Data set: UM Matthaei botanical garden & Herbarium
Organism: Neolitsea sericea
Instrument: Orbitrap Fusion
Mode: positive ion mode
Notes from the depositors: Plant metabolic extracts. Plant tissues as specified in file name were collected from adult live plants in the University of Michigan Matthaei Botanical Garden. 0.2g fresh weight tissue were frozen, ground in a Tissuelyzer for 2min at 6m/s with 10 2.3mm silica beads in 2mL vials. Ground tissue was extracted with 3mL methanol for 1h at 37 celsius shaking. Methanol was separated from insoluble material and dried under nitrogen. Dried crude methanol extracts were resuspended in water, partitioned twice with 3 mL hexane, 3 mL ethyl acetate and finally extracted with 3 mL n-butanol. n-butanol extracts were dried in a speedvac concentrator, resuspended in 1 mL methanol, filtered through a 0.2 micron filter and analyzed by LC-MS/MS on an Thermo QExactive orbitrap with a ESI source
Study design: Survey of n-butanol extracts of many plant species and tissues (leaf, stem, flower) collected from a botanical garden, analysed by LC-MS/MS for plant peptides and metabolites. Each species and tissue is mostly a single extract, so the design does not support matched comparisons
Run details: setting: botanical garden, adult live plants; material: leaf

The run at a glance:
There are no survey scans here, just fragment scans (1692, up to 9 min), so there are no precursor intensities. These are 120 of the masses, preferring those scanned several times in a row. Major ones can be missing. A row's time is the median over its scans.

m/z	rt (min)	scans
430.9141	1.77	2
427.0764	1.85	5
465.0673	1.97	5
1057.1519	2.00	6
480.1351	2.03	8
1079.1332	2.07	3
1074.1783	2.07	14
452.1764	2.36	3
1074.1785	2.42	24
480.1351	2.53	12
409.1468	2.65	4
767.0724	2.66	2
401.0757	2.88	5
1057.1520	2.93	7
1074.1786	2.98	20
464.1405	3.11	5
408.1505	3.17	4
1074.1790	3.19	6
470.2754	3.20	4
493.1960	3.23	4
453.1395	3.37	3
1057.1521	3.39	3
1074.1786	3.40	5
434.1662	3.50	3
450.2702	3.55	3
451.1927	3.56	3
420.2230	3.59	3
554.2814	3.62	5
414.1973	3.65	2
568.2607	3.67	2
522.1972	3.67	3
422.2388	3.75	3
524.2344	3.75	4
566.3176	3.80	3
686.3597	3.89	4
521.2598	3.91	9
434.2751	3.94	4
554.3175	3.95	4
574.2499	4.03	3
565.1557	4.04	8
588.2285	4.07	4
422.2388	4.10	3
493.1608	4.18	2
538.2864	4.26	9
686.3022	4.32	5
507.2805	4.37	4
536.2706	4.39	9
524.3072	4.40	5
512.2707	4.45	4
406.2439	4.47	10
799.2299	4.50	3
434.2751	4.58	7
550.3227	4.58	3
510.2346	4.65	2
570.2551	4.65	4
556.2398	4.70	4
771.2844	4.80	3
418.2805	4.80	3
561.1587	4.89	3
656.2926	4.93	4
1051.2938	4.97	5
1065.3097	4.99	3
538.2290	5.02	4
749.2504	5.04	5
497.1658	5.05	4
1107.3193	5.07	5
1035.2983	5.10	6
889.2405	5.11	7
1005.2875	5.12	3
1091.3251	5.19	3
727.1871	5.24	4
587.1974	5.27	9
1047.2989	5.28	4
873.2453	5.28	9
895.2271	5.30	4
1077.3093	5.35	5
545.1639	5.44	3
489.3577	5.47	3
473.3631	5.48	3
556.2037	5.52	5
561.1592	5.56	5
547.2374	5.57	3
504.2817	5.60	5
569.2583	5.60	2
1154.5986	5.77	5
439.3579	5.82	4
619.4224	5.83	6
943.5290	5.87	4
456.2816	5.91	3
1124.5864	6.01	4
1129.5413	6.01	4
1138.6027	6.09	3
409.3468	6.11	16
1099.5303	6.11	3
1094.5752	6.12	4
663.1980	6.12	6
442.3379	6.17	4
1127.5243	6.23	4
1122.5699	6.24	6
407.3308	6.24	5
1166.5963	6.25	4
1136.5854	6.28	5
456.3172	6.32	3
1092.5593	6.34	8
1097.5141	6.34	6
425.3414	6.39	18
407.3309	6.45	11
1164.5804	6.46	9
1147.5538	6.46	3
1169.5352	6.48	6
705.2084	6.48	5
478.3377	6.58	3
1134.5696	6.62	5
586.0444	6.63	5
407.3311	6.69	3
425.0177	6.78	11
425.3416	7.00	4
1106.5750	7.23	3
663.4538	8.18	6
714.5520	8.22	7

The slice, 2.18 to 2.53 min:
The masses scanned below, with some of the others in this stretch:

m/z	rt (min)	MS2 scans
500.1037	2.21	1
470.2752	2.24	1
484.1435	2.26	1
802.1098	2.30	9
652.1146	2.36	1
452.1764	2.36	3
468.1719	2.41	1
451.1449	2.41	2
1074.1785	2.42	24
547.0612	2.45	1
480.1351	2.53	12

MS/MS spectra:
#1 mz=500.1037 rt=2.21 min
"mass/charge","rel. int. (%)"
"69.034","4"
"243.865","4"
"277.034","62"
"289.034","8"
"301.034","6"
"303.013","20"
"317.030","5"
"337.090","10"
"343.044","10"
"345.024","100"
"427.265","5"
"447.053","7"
Ion C20H22NO14+, likely [M+NH4]+ of C20H18O14; structure open. Some main peaks are unassigned, so the spectrum may be mixed.

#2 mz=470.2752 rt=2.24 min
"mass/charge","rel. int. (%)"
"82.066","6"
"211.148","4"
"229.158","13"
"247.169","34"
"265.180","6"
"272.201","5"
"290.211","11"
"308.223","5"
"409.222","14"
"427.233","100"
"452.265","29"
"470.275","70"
Ion formula C24H40NO8+; adduct and structure open.

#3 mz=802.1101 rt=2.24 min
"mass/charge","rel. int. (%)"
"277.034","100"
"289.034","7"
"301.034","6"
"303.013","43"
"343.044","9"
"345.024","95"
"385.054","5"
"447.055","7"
Ion C34H28NO22+, likely [M+NH4]+ of C34H24O22; structure open. Class: Tannins.
Possible structures for C34H24O22 [M+NH4]+ (probability): Pedunculagin, O=C1OCC2OC(O)C3OC(=O)c4cc(O)c(O)c(O)c4-c4c(cc(O)c(O)c4O)C(=O)OC3C2OC(=O)c2cc(O)c(O)c(O)c2-c2c1cc(O)c(O)c2O, p=0.53 | Casuariin, O=C1OCC(O)C(C2OC(=O)c3cc(O)c(O)c(O)c3-c3c(O)c(O)c(O)c4c3C(=O)OC2C4O)OC(=O)c2cc(O)c(O)c(O)c2-c2c1cc(O)c(O)c2O, p=0.08 | other, p=0.39

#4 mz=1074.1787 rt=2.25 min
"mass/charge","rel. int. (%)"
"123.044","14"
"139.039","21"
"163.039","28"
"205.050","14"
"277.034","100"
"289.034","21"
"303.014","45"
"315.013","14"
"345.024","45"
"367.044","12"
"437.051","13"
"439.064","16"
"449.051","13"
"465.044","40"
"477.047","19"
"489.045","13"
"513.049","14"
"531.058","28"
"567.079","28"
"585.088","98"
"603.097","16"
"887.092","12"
Tentative composition C49H40NO27+.

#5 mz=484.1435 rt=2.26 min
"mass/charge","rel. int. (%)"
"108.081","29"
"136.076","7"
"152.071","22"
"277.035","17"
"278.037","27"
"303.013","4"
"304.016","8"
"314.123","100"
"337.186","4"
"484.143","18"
Ion C21H26NO12+, likely [M+H]+ of C21H25NO12; structure open.

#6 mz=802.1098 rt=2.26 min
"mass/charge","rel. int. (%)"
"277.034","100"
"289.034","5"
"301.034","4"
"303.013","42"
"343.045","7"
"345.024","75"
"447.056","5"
Ion C34H28NO22+, likely [M+NH4]+ of C34H24O22; structure open. Class: Tannins.
Possible structures for C34H24O22 [M+NH4]+ (probability): Pedunculagin, O=C1OCC2OC(O)C3OC(=O)c4cc(O)c(O)c(O)c4-c4c(cc(O)c(O)c4O)C(=O)OC3C2OC(=O)c2cc(O)c(O)c(O)c2-c2c1cc(O)c(O)c2O, p=0.53 | Casuariin, O=C1OCC(O)C(C2OC(=O)c3cc(O)c(O)c(O)c3-c3c(O)c(O)c(O)c4c3C(=O)OC2C4O)OC(=O)c2cc(O)c(O)c(O)c2-c2c1cc(O)c(O)c2O, p=0.08 | other, p=0.39

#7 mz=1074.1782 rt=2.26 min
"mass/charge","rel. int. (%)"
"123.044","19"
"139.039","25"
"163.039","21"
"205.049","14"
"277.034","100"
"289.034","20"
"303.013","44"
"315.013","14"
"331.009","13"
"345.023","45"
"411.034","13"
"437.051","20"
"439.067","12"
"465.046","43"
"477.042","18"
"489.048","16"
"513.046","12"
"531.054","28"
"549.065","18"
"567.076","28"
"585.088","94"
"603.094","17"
[M+NH4]+ of C49H36O27; a weak lead is O=C1OCC(O)C(C2OC(=O)c3cc(O)c(O)c(O)c3-c3c(O)c(O)c(O)c4c3C(=O)OC2C4c2c(O)cc(O)c3c2OC(c2ccc(O)c(O)c2)C(O)C3)OC(=O)c2cc(O)c(O)c(O)c2-c2c1cc(O)c(O)c2O or something close to it. Class: Tannins.
Possible structures for C49H36O27 [M+NH4]+ (probability): O=C1OCC(O)C(C2OC(=O)c3cc(O)c(O)c(O)c3-c3c(O)c(O)c(O)c4c3C(=O)OC2C4c2c(O)cc(O)c3c2OC(c2ccc(O)c(O)c2)C(O)C3)OC(=O)c2cc(O)c(O)c(O)c2-c2c1cc(O)c(O)c2O, p=0.19 | O=C1OCC(O)C(C2OC(=O)c3cc(O)c(O)c(O)c3-c3c(O)c(O)c(O)c4c3C(=O)OC2C4c2c(O)cc3c(c2O)CC(O)C(c2ccc(O)c(O)c2)O3)OC(=O)c2cc(O)c(O)c(O)c2-c2c1cc(O)c(O)c2O, p=0.03 | other, p=0.78

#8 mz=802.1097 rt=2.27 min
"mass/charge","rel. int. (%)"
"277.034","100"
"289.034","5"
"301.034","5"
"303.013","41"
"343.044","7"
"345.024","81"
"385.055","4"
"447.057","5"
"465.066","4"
Ion C34H28NO22+, likely [M+NH4]+ of C34H24O22; structure open.
Possible structures for C34H24O22 [M+NH4]+ (probability): Pedunculagin, O=C1OCC2OC(O)C3OC(=O)c4cc(O)c(O)c(O)c4-c4c(cc(O)c(O)c4O)C(=O)OC3C2OC(=O)c2cc(O)c(O)c(O)c2-c2c1cc(O)c(O)c2O, p=0.53 | Casuariin, O=C1OCC(O)C(C2OC(=O)c3cc(O)c(O)c(O)c3-c3c(O)c(O)c(O)c4c3C(=O)OC2C4O)OC(=O)c2cc(O)c(O)c(O)c2-c2c1cc(O)c(O)c2O, p=0.08 | other, p=0.39

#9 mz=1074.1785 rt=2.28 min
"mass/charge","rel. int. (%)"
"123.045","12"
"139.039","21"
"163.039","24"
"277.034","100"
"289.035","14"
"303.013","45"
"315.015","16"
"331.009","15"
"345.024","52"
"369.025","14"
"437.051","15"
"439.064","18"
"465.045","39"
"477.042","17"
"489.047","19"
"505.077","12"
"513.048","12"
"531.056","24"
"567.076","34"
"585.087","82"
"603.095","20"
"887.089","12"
Tentative composition C49H40NO27+.

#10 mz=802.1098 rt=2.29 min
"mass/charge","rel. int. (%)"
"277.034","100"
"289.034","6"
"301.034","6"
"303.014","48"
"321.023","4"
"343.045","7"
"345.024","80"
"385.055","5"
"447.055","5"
Ion C34H28NO22+, likely [M+NH4]+ of C34H24O22; structure open. Class: Tannins.
Possible structures for C34H24O22 [M+NH4]+ (probability): Pedunculagin, O=C1OCC2OC(O)C3OC(=O)c4cc(O)c(O)c(O)c4-c4c(cc(O)c(O)c4O)C(=O)OC3C2OC(=O)c2cc(O)c(O)c(O)c2-c2c1cc(O)c(O)c2O, p=0.53 | Casuariin, O=C1OCC(O)C(C2OC(=O)c3cc(O)c(O)c(O)c3-c3c(O)c(O)c(O)c4c3C(=O)OC2C4O)OC(=O)c2cc(O)c(O)c(O)c2-c2c1cc(O)c(O)c2O, p=0.08 | other, p=0.39

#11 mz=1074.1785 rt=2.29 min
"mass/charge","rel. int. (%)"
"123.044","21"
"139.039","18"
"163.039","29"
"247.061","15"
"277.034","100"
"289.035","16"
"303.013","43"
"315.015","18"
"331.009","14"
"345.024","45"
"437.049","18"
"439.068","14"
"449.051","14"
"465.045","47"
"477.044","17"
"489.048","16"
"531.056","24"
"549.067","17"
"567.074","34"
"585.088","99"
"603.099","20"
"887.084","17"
[M+NH4]+ of C49H36O27; a weak lead is O=C1OCC(O)C(C2OC(=O)c3cc(O)c(O)c(O)c3-c3c(O)c(O)c(O)c4c3C(=O)OC2C4c2c(O)cc(O)c3c2OC(c2ccc(O)c(O)c2)C(O)C3)OC(=O)c2cc(O)c(O)c(O)c2-c2c1cc(O)c(O)c2O or something close to it.
Possible structures for C49H36O27 [M+NH4]+ (probability): O=C1OCC(O)C(C2OC(=O)c3cc(O)c(O)c(O)c3-c3c(O)c(O)c(O)c4c3C(=O)OC2C4c2c(O)cc(O)c3c2OC(c2ccc(O)c(O)c2)C(O)C3)OC(=O)c2cc(O)c(O)c(O)c2-c2c1cc(O)c(O)c2O, p=0.19 | O=C1OCC(O)C(C2OC(=O)c3cc(O)c(O)c(O)c3-c3c(O)c(O)c(O)c4c3C(=O)OC2C4c2c(O)cc3c(c2O)CC(O)C(c2ccc(O)c(O)c2)O3)OC(=O)c2cc(O)c(O)c(O)c2-c2c1cc(O)c(O)c2O, p=0.03 | other, p=0.78

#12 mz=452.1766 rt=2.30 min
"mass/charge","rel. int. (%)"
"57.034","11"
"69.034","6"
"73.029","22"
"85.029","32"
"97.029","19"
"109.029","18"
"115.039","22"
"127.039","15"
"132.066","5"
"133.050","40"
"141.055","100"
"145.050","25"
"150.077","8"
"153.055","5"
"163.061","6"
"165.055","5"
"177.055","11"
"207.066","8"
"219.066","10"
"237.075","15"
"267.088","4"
Ion C18H30NO12+, likely [M+NH4]+ of C18H26O12; structure open.
Possible structures for C18H26O12 [M+NH4]+ (probability): COc1cc(OC2OC(COC3OCC(O)C(O)C3O)C(O)C(O)C2O)ccc1O, p=0.04 | Capparoside a, COc1cc(O)ccc1OC1OC(COC2OCC(O)C(O)C2O)C(O)C(O)C1O, p=0.04 | COc1cc(OC2OC(COC3OC(CO)C(O)C3O)C(O)C(O)C2O)ccc1O, p=0.04 | other, p=0.88

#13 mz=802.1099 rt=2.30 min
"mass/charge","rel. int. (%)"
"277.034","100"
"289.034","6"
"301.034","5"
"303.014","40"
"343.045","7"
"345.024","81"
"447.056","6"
Ion C34H28NO22+, likely [M+NH4]+ of C34H24O22; structure open.
Possible structures for C34H24O22 [M+NH4]+ (probability): Pedunculagin, O=C1OCC2OC(O)C3OC(=O)c4cc(O)c(O)c(O)c4-c4c(cc(O)c(O)c4O)C(=O)OC3C2OC(=O)c2cc(O)c(O)c(O)c2-c2c1cc(O)c(O)c2O, p=0.53 | Casuariin, O=C1OCC(O)C(C2OC(=O)c3cc(O)c(O)c(O)c3-c3c(O)c(O)c(O)c4c3C(=O)OC2C4O)OC(=O)c2cc(O)c(O)c(O)c2-c2c1cc(O)c(O)c2O, p=0.08 | other, p=0.39

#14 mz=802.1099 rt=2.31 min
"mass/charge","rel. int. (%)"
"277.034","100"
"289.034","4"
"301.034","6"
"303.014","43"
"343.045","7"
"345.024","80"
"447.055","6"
Ion C34H28NO22+, likely [M+NH4]+ of C34H24O22; structure open.
Possible structures for C34H24O22 [M+NH4]+ (probability): Pedunculagin, O=C1OCC2OC(O)C3OC(=O)c4cc(O)c(O)c(O)c4-c4c(cc(O)c(O)c4O)C(=O)OC3C2OC(=O)c2cc(O)c(O)c(O)c2-c2c1cc(O)c(O)c2O, p=0.53 | Casuariin, O=C1OCC(O)C(C2OC(=O)c3cc(O)c(O)c(O)c3-c3c(O)c(O)c(O)c4c3C(=O)OC2C4O)OC(=O)c2cc(O)c(O)c(O)c2-c2c1cc(O)c(O)c2O, p=0.08 | other, p=0.39

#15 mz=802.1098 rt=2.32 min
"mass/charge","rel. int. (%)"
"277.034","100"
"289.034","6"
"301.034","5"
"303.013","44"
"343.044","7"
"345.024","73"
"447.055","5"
Ion C34H28NO22+, likely [M+NH4]+ of C34H24O22; structure open.
Possible structures for C34H24O22 [M+NH4]+ (probability): Pedunculagin, O=C1OCC2OC(O)C3OC(=O)c4cc(O)c(O)c(O)c4-c4c(cc(O)c(O)c4O)C(=O)OC3C2OC(=O)c2cc(O)c(O)c(O)c2-c2c1cc(O)c(O)c2O, p=0.53 | Casuariin, O=C1OCC(O)C(C2OC(=O)c3cc(O)c(O)c(O)c3-c3c(O)c(O)c(O)c4c3C(=O)OC2C4O)OC(=O)c2cc(O)c(O)c(O)c2-c2c1cc(O)c(O)c2O, p=0.08 | other, p=0.39

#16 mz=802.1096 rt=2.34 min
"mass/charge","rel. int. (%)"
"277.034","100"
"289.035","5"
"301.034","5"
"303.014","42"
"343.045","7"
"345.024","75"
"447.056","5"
Ion C34H28NO22+, likely [M+NH4]+ of C34H24O22; structure open. Class: Tannins.
Possible structures for C34H24O22 [M+NH4]+ (probability): Pedunculagin, O=C1OCC2OC(O)C3OC(=O)c4cc(O)c(O)c(O)c4-c4c(cc(O)c(O)c4O)C(=O)OC3C2OC(=O)c2cc(O)c(O)c(O)c2-c2c1cc(O)c(O)c2O, p=0.53 | Casuariin, O=C1OCC(O)C(C2OC(=O)c3cc(O)c(O)c(O)c3-c3c(O)c(O)c(O)c4c3C(=O)OC2C4O)OC(=O)c2cc(O)c(O)c(O)c2-c2c1cc(O)c(O)c2O, p=0.08 | other, p=0.39

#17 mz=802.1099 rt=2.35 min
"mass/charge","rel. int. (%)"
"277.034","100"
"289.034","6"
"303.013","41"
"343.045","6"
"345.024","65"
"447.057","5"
Ion C34H28NO22+, likely [M+NH4]+ of C34H24O22; structure open.
Possible structures for C34H24O22 [M+NH4]+ (probability): Pedunculagin, O=C1OCC2OC(O)C3OC(=O)c4cc(O)c(O)c(O)c4-c4c(cc(O)c(O)c4O)C(=O)OC3C2OC(=O)c2cc(O)c(O)c(O)c2-c2c1cc(O)c(O)c2O, p=0.53 | Casuariin, O=C1OCC(O)C(C2OC(=O)c3cc(O)c(O)c(O)c3-c3c(O)c(O)c(O)c4c3C(=O)OC2C4O)OC(=O)c2cc(O)c(O)c(O)c2-c2c1cc(O)c(O)c2O, p=0.08 | other, p=0.39

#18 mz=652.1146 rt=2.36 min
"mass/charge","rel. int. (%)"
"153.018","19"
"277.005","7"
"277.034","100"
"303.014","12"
Ion C27H26NO18+, likely [M+NH4]+ of C27H22O18; structure open.
Possible structures for C27H22O18 [M+NH4]+ (probability): Strictinin, O=C(OC1OC2COC(=O)c3cc(O)c(O)c(O)c3-c3c(cc(O)c(O)c3O)C(=O)OC2C(O)C1O)c1cc(O)c(O)c(O)c1, p=0.10 | sanguiin h4, O=C(OC1OC(CO)C(O)C2OC(=O)c3cc(O)c(O)c(O)c3-c3c(cc(O)c(O)c3O)C(=O)OC12)c1cc(O)c(O)c(O)c1, p=0.05 | O=C(OC1C(O)OC2COC(=O)c3cc(O)c(O)c(O)c3-c3c(cc(O)c(O)c3O)C(=O)OC2C1O)c1cc(O)c(O)c(O)c1, p=0.04 | Hippomannin A, O=CC(OC(=O)c1cc(O)c(O)c(O)c1)C(O)C1OC(=O)c2cc(O)c(O)c(O)c2-c2c(cc(O)c(O)c2O)C(=O)OCC1O, p=0.04 | other, p=0.77

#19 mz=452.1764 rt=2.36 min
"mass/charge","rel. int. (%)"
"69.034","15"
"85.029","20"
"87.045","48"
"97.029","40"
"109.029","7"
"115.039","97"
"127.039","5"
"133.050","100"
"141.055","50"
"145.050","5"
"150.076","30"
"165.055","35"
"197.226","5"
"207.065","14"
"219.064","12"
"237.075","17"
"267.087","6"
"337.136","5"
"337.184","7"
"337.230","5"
Ion formula C18H30NO12+; adduct and structure open.

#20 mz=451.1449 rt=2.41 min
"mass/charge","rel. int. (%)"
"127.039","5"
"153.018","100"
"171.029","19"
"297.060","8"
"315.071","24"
Ion C18H27O13+, likely [M+H]+ of C18H26O13; structure open.
Possible structures for C18H26O13 [M+H]+ (probability): CC(O)(CO)C(O)COC1OC(COC(=O)c2cc(O)c(O)c(O)c2)C(O)C(O)C1O, p=0.12 | CC(O)(COC1OC(COC(=O)c2cc(O)c(O)c(O)c2)C(O)C(O)C1O)C(O)CO (in silico), p=0.06 | other, p=0.82

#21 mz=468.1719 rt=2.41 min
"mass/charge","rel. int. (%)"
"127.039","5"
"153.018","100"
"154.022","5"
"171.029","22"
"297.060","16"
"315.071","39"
Elutes with scan 20, and the two masses fit one molecule, C18H26O13, as [M+H]+ there and [M+NH4]+ here. That would make the ion C18H30NO13+.

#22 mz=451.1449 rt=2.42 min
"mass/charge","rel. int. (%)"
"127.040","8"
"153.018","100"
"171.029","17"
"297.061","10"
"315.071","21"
Ion C18H27O13+, likely [M+H]+ of C18H26O13; structure open.
Possible structures for C18H26O13 [M+H]+ (probability): CC(O)(CO)C(O)COC1OC(COC(=O)c2cc(O)c(O)c(O)c2)C(O)C(O)C1O, p=0.12 | CC(O)(COC1OC(COC(=O)c2cc(O)c(O)c(O)c2)C(O)C(O)C1O)C(O)CO (in silico), p=0.06 | other, p=0.82

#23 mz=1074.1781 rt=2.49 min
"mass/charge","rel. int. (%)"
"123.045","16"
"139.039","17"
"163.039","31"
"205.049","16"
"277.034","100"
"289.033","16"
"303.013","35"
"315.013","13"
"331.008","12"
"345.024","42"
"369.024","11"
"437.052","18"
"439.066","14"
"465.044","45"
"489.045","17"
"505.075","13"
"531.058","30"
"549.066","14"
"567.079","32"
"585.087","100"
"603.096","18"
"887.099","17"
Tentative composition C49H40NO27+.

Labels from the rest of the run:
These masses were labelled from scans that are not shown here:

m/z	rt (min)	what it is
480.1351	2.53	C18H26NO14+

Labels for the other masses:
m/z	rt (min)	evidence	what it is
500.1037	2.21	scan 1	probably C20H18O14 [M+NH4]+ (the spectrum may be mixed)
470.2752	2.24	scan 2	C24H40NO8+
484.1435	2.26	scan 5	probably C21H25NO12 [M+H]+
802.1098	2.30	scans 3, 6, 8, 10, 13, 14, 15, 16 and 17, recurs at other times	probably C34H24O22 [M+NH4]+ (perhaps background, or a peak's tail)
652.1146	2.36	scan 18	probably C27H22O18 [M+NH4]+
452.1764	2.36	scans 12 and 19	probably C18H26O12 [M+NH4]+
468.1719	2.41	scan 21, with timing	probably [M+NH4]+ of the molecule that gives 451.1449 (C18H26O13)
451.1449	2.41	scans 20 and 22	probably C18H26O13 [M+H]+
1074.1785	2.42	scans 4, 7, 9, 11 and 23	tentatively O=C1OCC(O)C(C2OC(=O)c3cc(O)c(O)c(O)c3-c3c(O)c(O)c(O)c4c3C(=O)OC2C4c2c(O)cc(O)c3c2OC(c2ccc(O)c(O)c2)C(O)C3)OC(=O)c2cc(O)c(O)c(O)c2-c2c1cc(O)c(O)c2O or an isomer, C49H36O27 [M+NH4]+
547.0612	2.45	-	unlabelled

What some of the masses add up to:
- At 2.41 min, 2 masses probably come from one molecule, C18H26O13: 451.1449 [M+H]+ and 468.1719 [M+NH4]+.